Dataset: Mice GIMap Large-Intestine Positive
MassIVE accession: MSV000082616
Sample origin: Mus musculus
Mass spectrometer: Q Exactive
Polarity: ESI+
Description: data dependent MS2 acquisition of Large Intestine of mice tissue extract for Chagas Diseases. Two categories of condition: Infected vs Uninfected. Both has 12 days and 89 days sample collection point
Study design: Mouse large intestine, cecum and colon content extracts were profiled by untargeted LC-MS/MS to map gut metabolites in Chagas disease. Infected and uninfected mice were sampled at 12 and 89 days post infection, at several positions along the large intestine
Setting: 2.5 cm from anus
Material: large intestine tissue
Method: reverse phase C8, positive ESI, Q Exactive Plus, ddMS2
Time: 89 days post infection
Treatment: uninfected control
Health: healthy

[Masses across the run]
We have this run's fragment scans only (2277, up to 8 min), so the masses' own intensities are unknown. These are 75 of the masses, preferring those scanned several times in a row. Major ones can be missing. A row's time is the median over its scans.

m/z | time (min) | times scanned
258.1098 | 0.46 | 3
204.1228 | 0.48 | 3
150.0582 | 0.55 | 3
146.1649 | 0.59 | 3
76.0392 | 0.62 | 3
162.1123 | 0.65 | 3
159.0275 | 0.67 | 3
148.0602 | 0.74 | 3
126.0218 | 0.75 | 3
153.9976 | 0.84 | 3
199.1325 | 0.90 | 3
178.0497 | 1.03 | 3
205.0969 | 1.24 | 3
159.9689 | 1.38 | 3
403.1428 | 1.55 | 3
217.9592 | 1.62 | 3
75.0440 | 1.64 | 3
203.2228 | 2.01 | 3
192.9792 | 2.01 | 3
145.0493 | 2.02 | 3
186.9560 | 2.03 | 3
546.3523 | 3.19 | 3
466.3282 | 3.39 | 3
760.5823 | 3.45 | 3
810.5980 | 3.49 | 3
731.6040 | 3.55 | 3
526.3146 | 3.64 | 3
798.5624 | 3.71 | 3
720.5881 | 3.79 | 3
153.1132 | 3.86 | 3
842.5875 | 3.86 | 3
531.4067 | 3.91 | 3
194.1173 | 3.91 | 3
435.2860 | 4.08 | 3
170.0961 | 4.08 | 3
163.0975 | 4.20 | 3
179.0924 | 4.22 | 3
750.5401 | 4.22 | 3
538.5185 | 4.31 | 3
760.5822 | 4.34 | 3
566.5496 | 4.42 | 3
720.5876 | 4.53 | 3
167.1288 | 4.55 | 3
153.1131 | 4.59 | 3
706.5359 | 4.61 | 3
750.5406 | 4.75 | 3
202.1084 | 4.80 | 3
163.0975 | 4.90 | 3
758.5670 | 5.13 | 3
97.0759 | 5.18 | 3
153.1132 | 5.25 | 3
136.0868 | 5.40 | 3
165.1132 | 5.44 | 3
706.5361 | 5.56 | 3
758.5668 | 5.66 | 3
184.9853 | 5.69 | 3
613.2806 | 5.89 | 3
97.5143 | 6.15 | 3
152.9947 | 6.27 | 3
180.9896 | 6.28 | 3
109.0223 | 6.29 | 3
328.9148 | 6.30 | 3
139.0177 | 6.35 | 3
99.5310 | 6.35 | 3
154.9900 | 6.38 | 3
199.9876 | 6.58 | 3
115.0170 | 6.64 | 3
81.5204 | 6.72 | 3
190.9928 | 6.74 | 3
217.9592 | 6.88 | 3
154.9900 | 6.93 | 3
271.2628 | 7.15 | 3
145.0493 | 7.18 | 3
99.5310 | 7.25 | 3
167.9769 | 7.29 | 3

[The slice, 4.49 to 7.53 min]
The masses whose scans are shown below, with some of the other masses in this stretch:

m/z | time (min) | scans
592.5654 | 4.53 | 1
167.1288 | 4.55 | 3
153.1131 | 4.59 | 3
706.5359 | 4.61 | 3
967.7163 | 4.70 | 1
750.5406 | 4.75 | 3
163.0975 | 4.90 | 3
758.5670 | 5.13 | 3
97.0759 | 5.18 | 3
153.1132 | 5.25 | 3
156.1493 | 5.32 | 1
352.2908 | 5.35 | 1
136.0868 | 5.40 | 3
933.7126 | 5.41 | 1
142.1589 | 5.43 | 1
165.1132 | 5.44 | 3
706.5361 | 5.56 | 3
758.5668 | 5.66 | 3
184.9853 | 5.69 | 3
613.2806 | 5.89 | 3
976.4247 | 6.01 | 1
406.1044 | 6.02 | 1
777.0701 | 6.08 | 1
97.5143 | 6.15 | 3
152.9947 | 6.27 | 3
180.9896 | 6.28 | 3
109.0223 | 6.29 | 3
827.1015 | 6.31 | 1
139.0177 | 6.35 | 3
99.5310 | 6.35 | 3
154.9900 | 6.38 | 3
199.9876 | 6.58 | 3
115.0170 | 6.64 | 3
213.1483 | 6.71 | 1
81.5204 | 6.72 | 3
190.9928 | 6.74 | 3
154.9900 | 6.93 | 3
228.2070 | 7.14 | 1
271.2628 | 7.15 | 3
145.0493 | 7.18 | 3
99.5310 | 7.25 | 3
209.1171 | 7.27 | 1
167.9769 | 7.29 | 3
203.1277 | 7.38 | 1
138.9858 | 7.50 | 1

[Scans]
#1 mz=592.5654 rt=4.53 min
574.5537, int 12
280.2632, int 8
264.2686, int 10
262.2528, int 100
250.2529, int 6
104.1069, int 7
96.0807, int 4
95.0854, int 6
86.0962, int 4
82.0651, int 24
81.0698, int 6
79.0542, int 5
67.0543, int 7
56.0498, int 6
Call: Tentatively the lipid Cer 38:2;O2 (C38H73NO3, [M+H]+).
Peaks: 56.0498 C3H6N+; 67.0543 C5H7+; 79.0542 C6H7+; 81.0698 C6H9+; 82.0651 C5H8N+; 86.0962 C5H12N+; 95.0854 C7H11+; 104.1069 C5H14NO+; 250.2529 C17H32N+; 262.2528 C18H32N+; 264.2686 C18H34N+; 280.2632 C18H34NO+; 574.5537 C38H72NO2+ loss of H2O

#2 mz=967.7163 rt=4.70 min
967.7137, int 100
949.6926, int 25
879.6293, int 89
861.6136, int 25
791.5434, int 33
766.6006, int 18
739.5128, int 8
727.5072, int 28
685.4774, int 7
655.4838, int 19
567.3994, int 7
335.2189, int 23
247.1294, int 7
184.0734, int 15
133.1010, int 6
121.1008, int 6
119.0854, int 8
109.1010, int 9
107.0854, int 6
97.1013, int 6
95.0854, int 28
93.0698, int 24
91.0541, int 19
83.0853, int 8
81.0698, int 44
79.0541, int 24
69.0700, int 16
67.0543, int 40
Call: By mass alone: 133.1010 C10H13+, 121.1008 C9H13+, 119.0854 C9H11+, 109.1010 C8H13+, 107.0854 C8H11+, 97.1013 C7H13+, 95.0854 C7H11+, 93.0698 C7H9+, 91.0541 C7H7+, 83.0853 C6H11+, 81.0698 C6H9+, 79.0541 C6H7+, 69.0700 C5H9+, 67.0543 C5H7+. Possible markers: 91.0541 (benzyl or tropylium).

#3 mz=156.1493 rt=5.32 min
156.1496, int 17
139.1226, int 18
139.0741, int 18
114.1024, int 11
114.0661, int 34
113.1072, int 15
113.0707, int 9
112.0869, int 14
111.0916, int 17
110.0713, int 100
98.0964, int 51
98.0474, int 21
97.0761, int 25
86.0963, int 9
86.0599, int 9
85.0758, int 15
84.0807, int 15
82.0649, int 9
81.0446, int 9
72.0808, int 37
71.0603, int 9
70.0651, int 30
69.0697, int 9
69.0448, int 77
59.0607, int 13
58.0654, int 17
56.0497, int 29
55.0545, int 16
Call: Likely formula C8H17N3 ([M+H]+, ion C8H18N3+).
Peaks: 55.0545 C4H7+; 56.0497 C3H6N+; 58.0654 C3H8N+ loss of C5H10N2; 59.0607 C2H7N2+ loss of C6H11N; 69.0448 C3H5N2+ loss of C5H13N; 69.0697 C5H9+ loss of C3H9N3; 70.0651 C4H8N+ loss of C4H10N2; 71.0603 C3H7N2+ loss of C5H11N; 72.0808 C4H10N+ loss of C4H8N2; 81.0446 C4H5N2+; 82.0649 C5H8N+ loss of C3H10N2; 84.0807 C5H10N+ loss of C3H8N2; 85.0758 C4H9N2+ loss of C4H9N; 86.0963 C5H12N+ loss of C3H6N2; 97.0761 C5H9N2+ loss of C3H9N; 98.0964 C6H12N+ loss of C2H6N2; 111.0916 C6H11N2+ loss of C2H7N; 112.0869 C5H10N3+ loss of C3H8; 113.1072 C6H13N2+ loss of C2H5N; 114.1024 C5H12N3+ loss of C3H6; 139.1226 C8H15N2+ loss of NH3; 156.1496 C8H18N3+ (precursor)

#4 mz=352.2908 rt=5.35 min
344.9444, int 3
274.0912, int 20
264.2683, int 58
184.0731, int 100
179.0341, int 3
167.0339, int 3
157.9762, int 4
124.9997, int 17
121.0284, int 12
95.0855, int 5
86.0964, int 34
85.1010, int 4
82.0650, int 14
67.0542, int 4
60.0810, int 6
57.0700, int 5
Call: By mass alone: 86.0964 C5H12N+, 82.0650 C5H8N+, 60.0810 C3H10N+.

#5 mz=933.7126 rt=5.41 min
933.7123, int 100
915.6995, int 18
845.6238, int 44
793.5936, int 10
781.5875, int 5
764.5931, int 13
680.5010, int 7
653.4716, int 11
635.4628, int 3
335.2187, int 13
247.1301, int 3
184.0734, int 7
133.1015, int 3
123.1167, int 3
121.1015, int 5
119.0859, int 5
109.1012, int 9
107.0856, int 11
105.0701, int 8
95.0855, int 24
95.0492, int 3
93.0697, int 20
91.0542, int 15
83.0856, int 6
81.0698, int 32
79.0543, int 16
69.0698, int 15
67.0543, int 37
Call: Tentative composition C57H98NaO8+.
Peaks: 67.0543 C5H7+; 69.0698 C5H9+; 79.0543 C6H7+; 81.0698 C6H9+; 83.0856 C6H11+; 91.0542 C7H7+; 93.0697 C7H9+; 95.0492 C6H7O+; 95.0855 C7H11+; 105.0701 C8H9+; 107.0856 C8H11+; 109.1012 C8H13+; 119.0859 C9H11+; 121.1015 C9H13+; 123.1167 C9H15+; 133.1015 C10H13+; 247.1301 C13H20NaO3+; 335.2187 C18H32NaO4+; 635.4628 C39H64NaO5+; 680.5010 C43H68O6+•; 793.5936 C48H82NaO7+; 845.6238 C52H86NaO7+ loss of C5H12O; 933.7123 C57H98NaO8+ (precursor)

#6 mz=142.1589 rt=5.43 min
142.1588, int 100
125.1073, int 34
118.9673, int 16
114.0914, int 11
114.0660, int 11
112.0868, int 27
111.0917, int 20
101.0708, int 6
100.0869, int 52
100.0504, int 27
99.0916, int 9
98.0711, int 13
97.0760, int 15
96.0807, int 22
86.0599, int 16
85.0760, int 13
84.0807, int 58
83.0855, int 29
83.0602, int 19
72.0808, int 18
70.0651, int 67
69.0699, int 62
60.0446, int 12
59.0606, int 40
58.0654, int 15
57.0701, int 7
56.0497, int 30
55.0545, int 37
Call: Composition C9H20N+; not identified further.

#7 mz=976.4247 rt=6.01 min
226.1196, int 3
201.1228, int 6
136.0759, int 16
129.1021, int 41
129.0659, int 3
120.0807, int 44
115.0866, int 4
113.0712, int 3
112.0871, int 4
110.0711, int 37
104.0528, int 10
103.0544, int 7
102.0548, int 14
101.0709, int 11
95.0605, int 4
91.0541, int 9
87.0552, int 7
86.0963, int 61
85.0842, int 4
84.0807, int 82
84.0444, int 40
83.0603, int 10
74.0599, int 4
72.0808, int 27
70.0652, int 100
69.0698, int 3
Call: By mass alone: 136.0759 C8H10NO+, 129.1021 C6H13N2O+, 120.0807 C8H10N+, 110.0711 C5H8N3+, 103.0544 C8H7+, 102.0548 C4H8NO2+, 101.0709 C4H9N2O+, 91.0541 C7H7+, 87.0552 C3H7N2O+, 86.0963 C5H12N+, 84.0807 C5H10N+, 84.0444 C4H6NO+, 83.0603 C4H7N2+, 72.0808 C4H10N+, 70.0652 C4H8N+. Possible markers: 136.0759 (tyrosine immonium), 120.0807 (phenylalanine immonium), 110.0711 (histidine immonium).

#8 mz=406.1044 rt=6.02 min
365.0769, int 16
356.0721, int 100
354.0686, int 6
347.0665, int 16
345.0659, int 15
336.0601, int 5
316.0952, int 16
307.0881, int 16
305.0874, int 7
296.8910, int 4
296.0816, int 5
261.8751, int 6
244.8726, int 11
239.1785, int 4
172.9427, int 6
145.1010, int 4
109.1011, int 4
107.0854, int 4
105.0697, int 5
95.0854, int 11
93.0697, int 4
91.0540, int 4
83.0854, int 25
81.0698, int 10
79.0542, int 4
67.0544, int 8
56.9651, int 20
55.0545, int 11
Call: By mass alone: 95.0854 C7H11+, 83.0854 C6H11+, 81.0698 C6H9+, 67.0544 C5H7+, 55.0545 C4H7+.

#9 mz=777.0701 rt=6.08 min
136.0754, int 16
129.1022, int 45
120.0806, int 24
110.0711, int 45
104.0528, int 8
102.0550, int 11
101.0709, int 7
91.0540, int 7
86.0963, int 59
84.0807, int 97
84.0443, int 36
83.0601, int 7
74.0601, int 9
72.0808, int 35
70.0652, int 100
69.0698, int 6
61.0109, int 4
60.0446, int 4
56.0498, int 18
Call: By mass alone: 136.0754 C8H10NO+, 129.1022 C6H13N2O+, 120.0806 C8H10N+, 110.0711 C5H8N3+, 102.0550 C4H8NO2+, 101.0709 C4H9N2O+, 91.0540 C7H7+, 86.0963 C5H12N+, 84.0807 C5H10N+, 84.0443 C4H6NO+, 83.0601 C4H7N2+, 74.0601 C3H8NO+, 72.0808 C4H10N+, 70.0652 C4H8N+, 69.0698 C5H9+, 56.0498 C3H6N+. Possible markers: 136.0754 (tyrosine immonium), 120.0806 (phenylalanine immonium), 110.0711 (histidine immonium).

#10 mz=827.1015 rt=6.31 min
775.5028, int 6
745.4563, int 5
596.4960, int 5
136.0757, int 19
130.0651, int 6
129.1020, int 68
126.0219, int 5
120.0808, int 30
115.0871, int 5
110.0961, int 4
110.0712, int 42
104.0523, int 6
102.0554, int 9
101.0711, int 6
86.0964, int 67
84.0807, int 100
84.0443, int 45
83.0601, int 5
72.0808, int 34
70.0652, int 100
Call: By mass alone: 136.0757 C8H10NO+, 130.0651 C9H8N+, 129.1020 C6H13N2O+, 120.0808 C8H10N+, 110.0712 C5H8N3+, 102.0554 C4H8NO2+, 101.0711 C4H9N2O+, 86.0964 C5H12N+, 84.0807 C5H10N+, 84.0443 C4H6NO+, 72.0808 C4H10N+, 70.0652 C4H8N+. Possible markers: 136.0757 (tyrosine immonium), 120.0808 (phenylalanine immonium), 110.0712 (histidine immonium).

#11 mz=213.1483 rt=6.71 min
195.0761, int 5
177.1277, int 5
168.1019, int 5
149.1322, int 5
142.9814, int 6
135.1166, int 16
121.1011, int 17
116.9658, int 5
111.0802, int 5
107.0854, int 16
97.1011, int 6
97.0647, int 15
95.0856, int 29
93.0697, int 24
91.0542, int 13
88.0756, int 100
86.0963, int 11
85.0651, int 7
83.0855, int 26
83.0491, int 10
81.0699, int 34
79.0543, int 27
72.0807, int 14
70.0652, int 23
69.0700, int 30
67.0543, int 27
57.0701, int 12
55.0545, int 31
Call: By mass alone: 168.1019 C9H14NO2+, 149.1322 C11H17+, 135.1166 C10H15+, 121.1011 C9H13+, 107.0854 C8H11+, 97.1011 C7H13+, 97.0647 C6H9O+, 95.0856 C7H11+, 93.0697 C7H9+, 85.0651 C5H9O+, 83.0855 C6H11+, 83.0491 C5H7O+, 81.0699 C6H9+, 79.0543 C6H7+, 69.0700 C5H9+, 67.0543 C5H7+, 57.0701 C4H9+, 55.0545 C4H7+.

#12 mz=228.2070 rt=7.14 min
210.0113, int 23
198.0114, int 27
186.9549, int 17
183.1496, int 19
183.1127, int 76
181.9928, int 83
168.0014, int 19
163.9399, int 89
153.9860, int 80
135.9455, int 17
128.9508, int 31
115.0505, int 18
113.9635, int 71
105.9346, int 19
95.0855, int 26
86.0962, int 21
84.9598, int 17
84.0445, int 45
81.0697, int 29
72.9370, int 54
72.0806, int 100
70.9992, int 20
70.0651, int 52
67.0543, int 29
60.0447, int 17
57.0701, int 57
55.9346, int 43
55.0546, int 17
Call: Tentative composition C12H26N3O+. The call may need more than this one scan.

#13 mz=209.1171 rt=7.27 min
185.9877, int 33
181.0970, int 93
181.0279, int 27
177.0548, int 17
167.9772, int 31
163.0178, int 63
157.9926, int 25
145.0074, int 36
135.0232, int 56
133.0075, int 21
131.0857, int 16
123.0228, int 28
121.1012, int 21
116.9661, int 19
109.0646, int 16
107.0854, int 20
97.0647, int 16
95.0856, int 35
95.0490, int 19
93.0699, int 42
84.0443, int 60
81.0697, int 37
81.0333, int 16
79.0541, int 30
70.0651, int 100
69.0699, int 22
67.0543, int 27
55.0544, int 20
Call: By mass alone: 131.0857 C10H11+, 121.1012 C9H13+, 109.0646 C7H9O+, 107.0854 C8H11+, 97.0647 C6H9O+, 95.0856 C7H11+, 95.0490 C6H7O+, 93.0699 C7H9+, 81.0697 C6H9+, 81.0333 C5H5O+, 79.0541 C6H7+, 70.0651 C4H8N+, 69.0699 C5H9+, 67.0543 C5H7+, 55.0544 C4H7+. Possible markers: 70.0651 (proline immonium).

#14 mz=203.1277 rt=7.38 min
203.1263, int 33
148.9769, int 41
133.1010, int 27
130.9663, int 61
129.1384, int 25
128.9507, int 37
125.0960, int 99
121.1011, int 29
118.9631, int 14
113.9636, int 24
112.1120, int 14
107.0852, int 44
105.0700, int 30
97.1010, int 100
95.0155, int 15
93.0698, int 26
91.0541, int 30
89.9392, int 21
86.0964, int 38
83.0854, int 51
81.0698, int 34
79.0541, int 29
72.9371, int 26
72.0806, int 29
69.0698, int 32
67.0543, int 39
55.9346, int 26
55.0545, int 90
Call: By mass alone: 129.1384 C7H17N2+, 125.0960 C8H13O+, 112.1120 C7H14N+, 97.1010 C7H13+, 86.0964 C5H12N+, 83.0854 C6H11+, 81.0698 C6H9+, 72.0806 C4H10N+, 69.0698 C5H9+, 67.0543 C5H7+, 55.0545 C4H7+. Possible markers: 86.0964 (leucine or isoleucine immonium).

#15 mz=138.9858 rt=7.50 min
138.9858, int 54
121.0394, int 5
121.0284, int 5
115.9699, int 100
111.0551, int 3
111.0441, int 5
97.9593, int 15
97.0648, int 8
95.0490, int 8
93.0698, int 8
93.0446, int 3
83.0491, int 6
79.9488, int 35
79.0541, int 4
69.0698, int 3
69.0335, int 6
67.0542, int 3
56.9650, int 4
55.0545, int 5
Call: Not annotated.

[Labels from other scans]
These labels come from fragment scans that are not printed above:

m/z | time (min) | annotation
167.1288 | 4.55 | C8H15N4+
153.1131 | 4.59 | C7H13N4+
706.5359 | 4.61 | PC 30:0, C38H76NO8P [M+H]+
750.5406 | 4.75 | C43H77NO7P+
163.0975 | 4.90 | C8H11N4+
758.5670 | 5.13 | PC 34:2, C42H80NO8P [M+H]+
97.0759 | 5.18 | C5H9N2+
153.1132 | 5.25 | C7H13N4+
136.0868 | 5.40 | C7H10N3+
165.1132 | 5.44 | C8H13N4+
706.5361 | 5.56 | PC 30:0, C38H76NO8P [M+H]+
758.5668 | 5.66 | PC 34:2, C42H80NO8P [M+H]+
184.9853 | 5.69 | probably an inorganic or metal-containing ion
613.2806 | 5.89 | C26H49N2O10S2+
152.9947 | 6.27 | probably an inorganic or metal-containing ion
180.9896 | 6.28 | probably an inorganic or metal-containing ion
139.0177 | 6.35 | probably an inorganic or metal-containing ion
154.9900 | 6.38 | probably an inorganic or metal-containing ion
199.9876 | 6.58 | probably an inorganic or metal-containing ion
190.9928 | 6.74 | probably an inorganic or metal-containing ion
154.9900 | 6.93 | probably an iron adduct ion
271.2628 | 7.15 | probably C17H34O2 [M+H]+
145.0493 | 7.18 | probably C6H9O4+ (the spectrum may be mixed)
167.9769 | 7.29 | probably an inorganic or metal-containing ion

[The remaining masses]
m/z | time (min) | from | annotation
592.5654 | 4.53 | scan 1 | tentatively Cer 38:2;O2, C38H73NO3 [M+H]+
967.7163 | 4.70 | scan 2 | unknown
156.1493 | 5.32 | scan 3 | probably C8H17N3 [M+H]+
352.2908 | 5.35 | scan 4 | unknown
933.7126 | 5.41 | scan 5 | tentatively C57H98NaO8+
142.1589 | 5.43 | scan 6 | probably C9H20N+
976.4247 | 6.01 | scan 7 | unknown
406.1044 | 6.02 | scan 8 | unknown
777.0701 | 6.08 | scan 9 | unknown
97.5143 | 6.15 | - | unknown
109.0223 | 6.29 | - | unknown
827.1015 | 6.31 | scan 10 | unknown
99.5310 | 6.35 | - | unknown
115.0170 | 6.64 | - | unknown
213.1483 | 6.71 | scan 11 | unknown
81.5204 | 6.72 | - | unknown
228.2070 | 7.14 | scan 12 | tentatively C12H26N3O+
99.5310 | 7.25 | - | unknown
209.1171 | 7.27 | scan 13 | unknown
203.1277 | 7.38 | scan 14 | unknown
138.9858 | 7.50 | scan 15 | unknown